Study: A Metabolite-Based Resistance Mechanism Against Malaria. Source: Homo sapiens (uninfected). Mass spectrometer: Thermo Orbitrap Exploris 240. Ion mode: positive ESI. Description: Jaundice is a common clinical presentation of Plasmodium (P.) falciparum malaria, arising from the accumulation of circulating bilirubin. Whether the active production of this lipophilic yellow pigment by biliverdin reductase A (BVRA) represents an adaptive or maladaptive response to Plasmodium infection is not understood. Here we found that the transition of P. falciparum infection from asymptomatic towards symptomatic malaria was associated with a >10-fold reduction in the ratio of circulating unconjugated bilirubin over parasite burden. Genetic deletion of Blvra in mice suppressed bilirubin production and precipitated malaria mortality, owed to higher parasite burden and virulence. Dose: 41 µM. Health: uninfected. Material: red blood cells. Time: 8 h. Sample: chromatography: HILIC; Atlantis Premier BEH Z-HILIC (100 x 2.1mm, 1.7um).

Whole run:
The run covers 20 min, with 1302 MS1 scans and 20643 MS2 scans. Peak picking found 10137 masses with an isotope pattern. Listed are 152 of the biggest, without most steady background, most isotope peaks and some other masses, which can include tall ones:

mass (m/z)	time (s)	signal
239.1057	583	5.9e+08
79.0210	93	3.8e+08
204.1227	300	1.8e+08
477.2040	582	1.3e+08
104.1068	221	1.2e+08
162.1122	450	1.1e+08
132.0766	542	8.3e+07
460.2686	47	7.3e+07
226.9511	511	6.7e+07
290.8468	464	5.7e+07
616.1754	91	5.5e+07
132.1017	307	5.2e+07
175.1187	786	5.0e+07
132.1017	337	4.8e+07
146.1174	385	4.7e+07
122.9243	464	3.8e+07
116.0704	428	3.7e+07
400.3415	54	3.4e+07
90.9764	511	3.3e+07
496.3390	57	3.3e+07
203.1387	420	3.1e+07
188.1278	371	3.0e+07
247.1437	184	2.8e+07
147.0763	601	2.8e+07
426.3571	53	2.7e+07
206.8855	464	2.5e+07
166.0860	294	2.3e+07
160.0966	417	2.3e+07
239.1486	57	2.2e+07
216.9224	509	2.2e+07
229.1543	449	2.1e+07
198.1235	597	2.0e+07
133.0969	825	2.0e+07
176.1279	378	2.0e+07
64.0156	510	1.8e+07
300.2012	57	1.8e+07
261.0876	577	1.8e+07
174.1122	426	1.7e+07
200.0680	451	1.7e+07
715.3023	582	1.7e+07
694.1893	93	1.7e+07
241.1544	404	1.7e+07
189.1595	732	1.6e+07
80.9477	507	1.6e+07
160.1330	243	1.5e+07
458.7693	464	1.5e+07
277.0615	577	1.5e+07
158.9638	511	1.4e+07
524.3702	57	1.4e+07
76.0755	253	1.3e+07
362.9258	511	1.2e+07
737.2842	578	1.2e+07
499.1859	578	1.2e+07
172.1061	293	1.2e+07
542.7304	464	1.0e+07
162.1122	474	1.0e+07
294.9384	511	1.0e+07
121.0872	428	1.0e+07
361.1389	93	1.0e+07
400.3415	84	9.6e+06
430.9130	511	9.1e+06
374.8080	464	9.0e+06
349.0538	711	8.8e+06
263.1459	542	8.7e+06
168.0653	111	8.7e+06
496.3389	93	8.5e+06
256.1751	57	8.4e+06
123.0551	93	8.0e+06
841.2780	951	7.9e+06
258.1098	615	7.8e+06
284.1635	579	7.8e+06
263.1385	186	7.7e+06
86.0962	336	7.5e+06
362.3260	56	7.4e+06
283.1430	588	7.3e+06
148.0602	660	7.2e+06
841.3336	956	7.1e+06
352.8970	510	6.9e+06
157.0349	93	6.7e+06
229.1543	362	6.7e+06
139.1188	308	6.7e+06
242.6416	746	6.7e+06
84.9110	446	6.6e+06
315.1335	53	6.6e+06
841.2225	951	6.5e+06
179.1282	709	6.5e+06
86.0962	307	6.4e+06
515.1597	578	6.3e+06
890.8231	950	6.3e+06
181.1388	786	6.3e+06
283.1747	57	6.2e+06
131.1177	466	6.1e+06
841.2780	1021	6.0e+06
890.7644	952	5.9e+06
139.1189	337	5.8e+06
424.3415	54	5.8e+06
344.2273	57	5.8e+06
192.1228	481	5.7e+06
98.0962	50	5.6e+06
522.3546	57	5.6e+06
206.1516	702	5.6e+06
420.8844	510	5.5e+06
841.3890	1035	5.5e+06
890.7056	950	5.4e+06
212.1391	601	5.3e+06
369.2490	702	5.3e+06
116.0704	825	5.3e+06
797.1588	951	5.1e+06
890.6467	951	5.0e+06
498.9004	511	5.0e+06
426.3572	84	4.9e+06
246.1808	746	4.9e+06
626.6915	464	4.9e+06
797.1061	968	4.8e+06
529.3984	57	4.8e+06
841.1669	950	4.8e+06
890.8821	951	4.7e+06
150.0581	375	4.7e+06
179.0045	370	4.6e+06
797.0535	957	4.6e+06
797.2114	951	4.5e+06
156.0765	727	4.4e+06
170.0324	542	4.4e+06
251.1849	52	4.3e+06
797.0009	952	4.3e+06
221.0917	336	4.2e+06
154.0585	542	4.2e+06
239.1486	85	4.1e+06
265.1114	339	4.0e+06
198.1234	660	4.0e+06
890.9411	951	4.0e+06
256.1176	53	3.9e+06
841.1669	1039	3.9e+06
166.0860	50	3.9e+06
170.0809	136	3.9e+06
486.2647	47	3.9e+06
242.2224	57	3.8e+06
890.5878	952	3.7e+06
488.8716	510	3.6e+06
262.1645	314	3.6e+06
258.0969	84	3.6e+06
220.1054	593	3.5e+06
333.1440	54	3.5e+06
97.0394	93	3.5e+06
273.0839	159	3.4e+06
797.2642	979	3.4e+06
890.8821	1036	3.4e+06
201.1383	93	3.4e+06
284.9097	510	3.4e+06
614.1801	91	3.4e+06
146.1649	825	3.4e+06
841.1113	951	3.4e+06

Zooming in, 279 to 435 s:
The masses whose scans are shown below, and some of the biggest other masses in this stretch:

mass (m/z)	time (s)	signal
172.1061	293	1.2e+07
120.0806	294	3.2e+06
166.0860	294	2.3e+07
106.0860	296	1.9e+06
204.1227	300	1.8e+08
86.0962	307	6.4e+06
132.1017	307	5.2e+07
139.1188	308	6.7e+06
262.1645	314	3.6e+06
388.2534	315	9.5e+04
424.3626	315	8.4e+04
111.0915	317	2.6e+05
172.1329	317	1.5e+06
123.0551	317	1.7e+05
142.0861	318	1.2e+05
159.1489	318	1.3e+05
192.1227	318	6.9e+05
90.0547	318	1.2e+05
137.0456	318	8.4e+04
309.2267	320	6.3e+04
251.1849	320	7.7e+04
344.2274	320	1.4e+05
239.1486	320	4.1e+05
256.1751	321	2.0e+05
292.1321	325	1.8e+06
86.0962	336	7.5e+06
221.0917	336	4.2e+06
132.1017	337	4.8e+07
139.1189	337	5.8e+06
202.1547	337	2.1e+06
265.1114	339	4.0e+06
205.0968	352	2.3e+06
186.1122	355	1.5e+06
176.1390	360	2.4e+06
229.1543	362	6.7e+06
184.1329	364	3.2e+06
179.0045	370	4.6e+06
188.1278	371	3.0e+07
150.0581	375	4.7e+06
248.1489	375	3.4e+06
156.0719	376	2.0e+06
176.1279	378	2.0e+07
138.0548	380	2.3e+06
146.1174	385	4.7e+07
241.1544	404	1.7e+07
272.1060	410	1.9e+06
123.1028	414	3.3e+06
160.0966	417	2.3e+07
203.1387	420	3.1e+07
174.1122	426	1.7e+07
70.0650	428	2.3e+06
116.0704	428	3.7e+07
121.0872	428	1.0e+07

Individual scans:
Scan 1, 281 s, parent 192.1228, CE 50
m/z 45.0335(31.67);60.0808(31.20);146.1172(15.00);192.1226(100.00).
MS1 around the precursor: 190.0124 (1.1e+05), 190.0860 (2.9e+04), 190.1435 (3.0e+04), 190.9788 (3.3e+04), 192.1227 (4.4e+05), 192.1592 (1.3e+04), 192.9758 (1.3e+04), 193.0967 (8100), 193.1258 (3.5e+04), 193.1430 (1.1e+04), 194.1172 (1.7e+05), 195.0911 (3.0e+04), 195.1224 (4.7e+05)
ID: Ion formula C8H18NO4+; adduct and structure open. (p = 1.00).
Peak formulas, by exact mass:
  45.0335: C2H5O+
  60.0808: C3H10N+
  146.1172: C7H16NO2+ (CH2O2 lost)
  192.1226: precursor

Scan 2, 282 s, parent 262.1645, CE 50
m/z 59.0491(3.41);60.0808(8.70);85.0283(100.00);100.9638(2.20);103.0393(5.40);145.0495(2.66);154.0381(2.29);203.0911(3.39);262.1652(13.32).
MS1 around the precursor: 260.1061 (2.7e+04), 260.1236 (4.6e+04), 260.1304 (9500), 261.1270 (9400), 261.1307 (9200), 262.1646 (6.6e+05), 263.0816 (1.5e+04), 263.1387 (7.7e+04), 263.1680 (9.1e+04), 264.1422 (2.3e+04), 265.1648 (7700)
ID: acylcarnitine; CAR 5:0;O; C12H23NO5; [M+H]+.
Peak formulas, by exact mass:
  60.0808: C3H10N+
  85.0283: C4H5O2+
  103.0393: C4H7O3+
  262.1652: precursor

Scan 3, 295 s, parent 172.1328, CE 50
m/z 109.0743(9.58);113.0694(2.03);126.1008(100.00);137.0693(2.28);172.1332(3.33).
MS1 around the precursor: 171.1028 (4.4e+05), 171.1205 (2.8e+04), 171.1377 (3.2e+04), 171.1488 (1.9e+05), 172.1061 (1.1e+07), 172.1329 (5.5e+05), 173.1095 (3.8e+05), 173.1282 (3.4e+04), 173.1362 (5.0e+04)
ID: Ion formula C9H18NO2+; adduct and structure open. A better scan would help confirm this. Some main peaks are unassigned, so the spectrum may be mixed. The spectrum may be mixed.

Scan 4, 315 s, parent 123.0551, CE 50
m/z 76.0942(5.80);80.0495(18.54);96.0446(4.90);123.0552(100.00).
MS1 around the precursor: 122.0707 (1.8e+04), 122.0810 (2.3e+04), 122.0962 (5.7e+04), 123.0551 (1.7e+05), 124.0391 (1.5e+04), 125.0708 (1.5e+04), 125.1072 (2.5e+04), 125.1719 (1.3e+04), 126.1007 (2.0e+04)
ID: Tentatively Nicotinamide, NC(=O)c1cccnc1 (C6H6N2O, [M+H]+). (p = 0.51).
Structure candidates for C6H6N2O [M+H]+, most likely first:
  Nicotinamide, NC(=O)c1cccnc1 (0.51)
  Isonicotinamide, NC(=O)c1ccncc1 (0.18)
  something else (0.31)
Peak formulas, by exact mass:
  80.0495: C5H6N+ (HNCO lost)
  96.0446: C5H6NO+ (HCN lost)
  123.0552: precursor

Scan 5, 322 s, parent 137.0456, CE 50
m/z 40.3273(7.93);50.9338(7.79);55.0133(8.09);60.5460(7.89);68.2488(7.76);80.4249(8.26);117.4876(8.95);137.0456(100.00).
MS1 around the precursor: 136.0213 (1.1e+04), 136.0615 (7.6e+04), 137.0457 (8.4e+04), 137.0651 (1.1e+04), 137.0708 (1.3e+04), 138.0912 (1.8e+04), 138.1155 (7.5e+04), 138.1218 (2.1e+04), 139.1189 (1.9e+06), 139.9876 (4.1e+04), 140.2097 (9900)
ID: Ion formula C5H5N4O+; adduct and structure open. A better scan would help confirm this.

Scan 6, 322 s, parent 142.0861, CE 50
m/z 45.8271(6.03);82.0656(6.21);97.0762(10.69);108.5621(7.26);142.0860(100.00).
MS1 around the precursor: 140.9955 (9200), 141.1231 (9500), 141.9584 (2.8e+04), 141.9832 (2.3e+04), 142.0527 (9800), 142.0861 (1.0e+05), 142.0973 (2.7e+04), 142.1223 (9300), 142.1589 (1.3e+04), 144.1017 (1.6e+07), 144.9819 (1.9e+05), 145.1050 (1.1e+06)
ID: Ion formula probably C7H12NO2+. The spectrum may be mixed.

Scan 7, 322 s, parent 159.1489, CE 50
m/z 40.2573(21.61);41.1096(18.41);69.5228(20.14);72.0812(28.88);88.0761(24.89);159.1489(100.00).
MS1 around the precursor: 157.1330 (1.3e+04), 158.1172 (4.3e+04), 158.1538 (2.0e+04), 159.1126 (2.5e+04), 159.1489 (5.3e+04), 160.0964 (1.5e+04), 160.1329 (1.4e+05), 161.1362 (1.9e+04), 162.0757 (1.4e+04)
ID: C8H19N2O+; most likely C8H18N2O as [M+H]+. No structure assigned.

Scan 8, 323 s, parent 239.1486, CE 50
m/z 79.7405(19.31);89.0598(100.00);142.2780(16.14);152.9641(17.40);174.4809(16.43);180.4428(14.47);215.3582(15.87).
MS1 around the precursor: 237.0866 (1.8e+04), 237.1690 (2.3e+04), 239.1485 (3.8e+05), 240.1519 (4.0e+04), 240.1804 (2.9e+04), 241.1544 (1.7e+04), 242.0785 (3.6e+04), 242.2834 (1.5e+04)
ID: Tentatively pentaethylene glycol, OCCOCCOCCOCCOCCO (C10H22O6, [M+H]+). A better scan would help confirm this. (p = 0.55).
Structure candidates for C10H22O6 [M+H]+, most likely first:
  pentaethylene glycol, OCCOCCOCCOCCOCCO (0.55)
  something else (0.45)
Peak formulas, by exact mass:
  89.0598: C4H9O2+

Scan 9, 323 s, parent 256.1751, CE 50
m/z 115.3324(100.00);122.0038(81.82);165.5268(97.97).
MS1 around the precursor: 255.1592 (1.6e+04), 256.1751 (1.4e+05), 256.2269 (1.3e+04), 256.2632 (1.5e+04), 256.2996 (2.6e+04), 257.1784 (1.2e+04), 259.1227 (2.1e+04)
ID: Ion formula probably C10H26NO6+. This ion alone may not settle the call. Some main peaks are unassigned, so the spectrum may be mixed.

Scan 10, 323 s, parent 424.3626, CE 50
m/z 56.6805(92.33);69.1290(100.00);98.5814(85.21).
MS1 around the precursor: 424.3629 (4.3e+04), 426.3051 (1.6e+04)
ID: Ion formula probably C22H50NO6+. A better scan would help confirm this. Some main peaks are unassigned, so the spectrum may be mixed.

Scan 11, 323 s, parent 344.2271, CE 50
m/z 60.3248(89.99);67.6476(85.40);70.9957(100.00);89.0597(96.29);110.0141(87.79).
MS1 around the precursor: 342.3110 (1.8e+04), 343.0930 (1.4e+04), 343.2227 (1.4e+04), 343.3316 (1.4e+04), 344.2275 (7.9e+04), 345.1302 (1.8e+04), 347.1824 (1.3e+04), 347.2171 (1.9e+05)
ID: Ion formula probably C14H34NO8+. Some main peaks are unassigned, so the spectrum may be mixed.

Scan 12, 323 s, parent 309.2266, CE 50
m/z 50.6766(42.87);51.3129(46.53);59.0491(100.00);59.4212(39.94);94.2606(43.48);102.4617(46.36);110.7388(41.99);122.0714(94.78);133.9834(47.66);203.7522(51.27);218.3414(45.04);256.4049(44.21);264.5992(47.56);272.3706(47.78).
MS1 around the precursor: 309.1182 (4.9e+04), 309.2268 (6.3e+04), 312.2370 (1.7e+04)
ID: Ion formula probably C15H33O6+. Some main peaks are unassigned, so the spectrum may be mixed.

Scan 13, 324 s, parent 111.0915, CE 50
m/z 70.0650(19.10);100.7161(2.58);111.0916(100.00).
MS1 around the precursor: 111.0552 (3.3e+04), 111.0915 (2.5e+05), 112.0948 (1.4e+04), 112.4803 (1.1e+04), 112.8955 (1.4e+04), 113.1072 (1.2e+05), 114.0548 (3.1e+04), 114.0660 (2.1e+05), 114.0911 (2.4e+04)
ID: Ion formula C6H11N2+; adduct and structure open. A better scan would help confirm this. (p = 0.98).
Peak formulas, by exact mass:
  70.0650: C4H8N+ (C2H3N lost)
  111.0916: precursor

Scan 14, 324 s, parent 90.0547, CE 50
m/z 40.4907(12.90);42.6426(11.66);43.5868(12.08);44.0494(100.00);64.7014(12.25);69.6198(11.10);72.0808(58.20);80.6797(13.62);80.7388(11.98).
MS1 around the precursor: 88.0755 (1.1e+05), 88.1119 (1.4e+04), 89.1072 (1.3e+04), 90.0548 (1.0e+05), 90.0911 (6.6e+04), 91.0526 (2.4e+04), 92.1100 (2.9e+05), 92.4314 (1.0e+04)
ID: Tentatively Alanine, CC(N)C(=O)O (C3H7NO2, [M+H]+).

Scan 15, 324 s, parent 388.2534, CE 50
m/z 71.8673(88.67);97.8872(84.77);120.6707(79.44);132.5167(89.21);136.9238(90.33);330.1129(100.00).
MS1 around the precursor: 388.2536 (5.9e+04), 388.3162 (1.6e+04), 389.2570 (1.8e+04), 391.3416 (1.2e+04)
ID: Ion formula probably C16H38NO9+. A better scan would help confirm this. Some main peaks are unassigned, so the spectrum may be mixed.

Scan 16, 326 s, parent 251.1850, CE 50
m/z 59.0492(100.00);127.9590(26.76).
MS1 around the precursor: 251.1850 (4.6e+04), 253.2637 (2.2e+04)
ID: Ion formula probably C12H27O5+. A better scan would help confirm this. (p = 0.87).
Structure candidates for C12H26O5 [M+H]+, most likely first:
  Tetrapropylene glycol, CC(O)COC(C)COC(C)COC(C)CO (0.30)
  something else (0.70)
Peak formulas, by exact mass:
  59.0492: C3H7O+

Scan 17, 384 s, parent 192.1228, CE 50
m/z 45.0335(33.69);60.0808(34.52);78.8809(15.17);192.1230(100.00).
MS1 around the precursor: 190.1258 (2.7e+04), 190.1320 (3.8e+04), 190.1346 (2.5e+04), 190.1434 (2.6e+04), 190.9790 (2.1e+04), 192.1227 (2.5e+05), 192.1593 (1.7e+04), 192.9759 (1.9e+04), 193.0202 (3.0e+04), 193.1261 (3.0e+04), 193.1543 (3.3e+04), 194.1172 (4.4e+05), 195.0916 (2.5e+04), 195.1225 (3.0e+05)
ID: Ion formula C8H18NO4+; adduct and structure open. (p = 0.90).
Peak formulas, by exact mass:
  45.0335: C2H5O+
  60.0808: C3H10N+
  192.1230: precursor

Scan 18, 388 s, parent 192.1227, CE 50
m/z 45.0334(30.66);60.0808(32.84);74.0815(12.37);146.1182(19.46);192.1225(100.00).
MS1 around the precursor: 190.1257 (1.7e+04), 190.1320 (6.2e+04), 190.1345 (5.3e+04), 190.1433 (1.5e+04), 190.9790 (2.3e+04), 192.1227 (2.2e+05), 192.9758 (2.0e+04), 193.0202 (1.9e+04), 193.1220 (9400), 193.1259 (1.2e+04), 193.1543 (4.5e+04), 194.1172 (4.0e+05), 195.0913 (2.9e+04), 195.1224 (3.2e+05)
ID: Ion formula C8H18NO4+; adduct and structure open. (p = 0.99).
Peak formulas, by exact mass:
  45.0334: C2H5O+
  60.0808: C3H10N+
  146.1182: C7H16NO2+ (CH2O2 lost)
  192.1225: precursor

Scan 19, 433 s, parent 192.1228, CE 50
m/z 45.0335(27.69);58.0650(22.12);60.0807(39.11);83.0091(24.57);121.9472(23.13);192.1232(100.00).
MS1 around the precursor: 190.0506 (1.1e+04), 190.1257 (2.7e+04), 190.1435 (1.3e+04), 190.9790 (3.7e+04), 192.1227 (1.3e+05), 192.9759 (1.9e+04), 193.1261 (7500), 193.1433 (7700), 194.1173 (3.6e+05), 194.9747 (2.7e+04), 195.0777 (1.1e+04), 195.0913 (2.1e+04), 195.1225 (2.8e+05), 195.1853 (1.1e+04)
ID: C8H18NO4+; most likely C8H17NO4 as [M+H]+. No structure assigned. (p = 0.72).
Peak formulas, by exact mass:
  45.0335: C2H5O+
  58.0650: C3H8N+
  60.0807: C3H10N+
  192.1232: precursor

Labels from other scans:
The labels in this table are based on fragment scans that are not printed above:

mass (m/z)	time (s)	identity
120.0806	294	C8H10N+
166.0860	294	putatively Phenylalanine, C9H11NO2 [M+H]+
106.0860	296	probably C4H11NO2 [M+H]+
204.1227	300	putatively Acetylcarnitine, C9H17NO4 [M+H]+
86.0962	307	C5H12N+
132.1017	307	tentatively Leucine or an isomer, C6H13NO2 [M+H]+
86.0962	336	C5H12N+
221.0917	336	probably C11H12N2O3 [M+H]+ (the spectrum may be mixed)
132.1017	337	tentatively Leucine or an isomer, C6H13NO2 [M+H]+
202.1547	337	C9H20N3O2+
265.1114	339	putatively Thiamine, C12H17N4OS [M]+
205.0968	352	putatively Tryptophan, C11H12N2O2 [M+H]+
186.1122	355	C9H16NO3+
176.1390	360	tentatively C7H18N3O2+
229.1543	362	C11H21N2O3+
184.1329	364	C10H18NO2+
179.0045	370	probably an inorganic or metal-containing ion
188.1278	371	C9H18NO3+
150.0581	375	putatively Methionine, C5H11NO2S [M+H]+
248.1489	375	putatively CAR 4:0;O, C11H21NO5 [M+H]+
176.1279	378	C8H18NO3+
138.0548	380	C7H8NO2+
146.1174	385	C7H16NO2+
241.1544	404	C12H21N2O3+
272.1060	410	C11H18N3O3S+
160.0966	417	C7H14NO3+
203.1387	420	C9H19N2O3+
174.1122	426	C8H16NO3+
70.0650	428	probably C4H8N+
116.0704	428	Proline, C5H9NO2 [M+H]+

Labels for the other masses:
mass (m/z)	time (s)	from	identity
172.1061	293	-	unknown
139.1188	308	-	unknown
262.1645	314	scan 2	CAR 5:0;O, C12H23NO5 [M+H]+
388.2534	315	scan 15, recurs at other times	tentatively C16H38NO9+ (the spectrum may be mixed) (perhaps background, or a peak's tail)
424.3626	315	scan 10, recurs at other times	tentatively C22H50NO6+ (the spectrum may be mixed) (perhaps background, or a peak's tail)
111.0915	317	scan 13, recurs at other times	probably C6H11N2+ (perhaps background, or a peak's tail)
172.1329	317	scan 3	probably C9H18NO2+ (the spectrum may be mixed)
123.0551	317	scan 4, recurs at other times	tentatively Nicotinamide, C6H6N2O [M+H]+ (perhaps background, or a peak's tail)
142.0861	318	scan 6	tentatively C7H12NO2+ (the spectrum may be mixed)
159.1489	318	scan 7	probably C8H18N2O [M+H]+
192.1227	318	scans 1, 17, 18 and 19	probably C8H17NO4 [M+H]+
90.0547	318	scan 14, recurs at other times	tentatively Alanine, C3H7NO2 [M+H]+ (perhaps background, or a peak's tail)
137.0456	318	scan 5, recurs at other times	probably C5H5N4O+ (perhaps background, or a peak's tail)
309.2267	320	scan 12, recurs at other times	tentatively C15H33O6+ (the spectrum may be mixed) (perhaps background, or a peak's tail)
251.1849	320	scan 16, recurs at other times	tentatively C12H27O5+ (perhaps background, or a peak's tail)
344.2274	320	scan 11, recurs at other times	tentatively C14H34NO8+ (the spectrum may be mixed) (perhaps background, or a peak's tail)
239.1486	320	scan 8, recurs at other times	tentatively pentaethylene glycol, C10H22O6 [M+H]+, usually a lab contaminant (perhaps background, or a peak's tail)
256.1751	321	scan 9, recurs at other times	tentatively C10H26NO6+ (the spectrum may be mixed) (perhaps background, or a peak's tail)
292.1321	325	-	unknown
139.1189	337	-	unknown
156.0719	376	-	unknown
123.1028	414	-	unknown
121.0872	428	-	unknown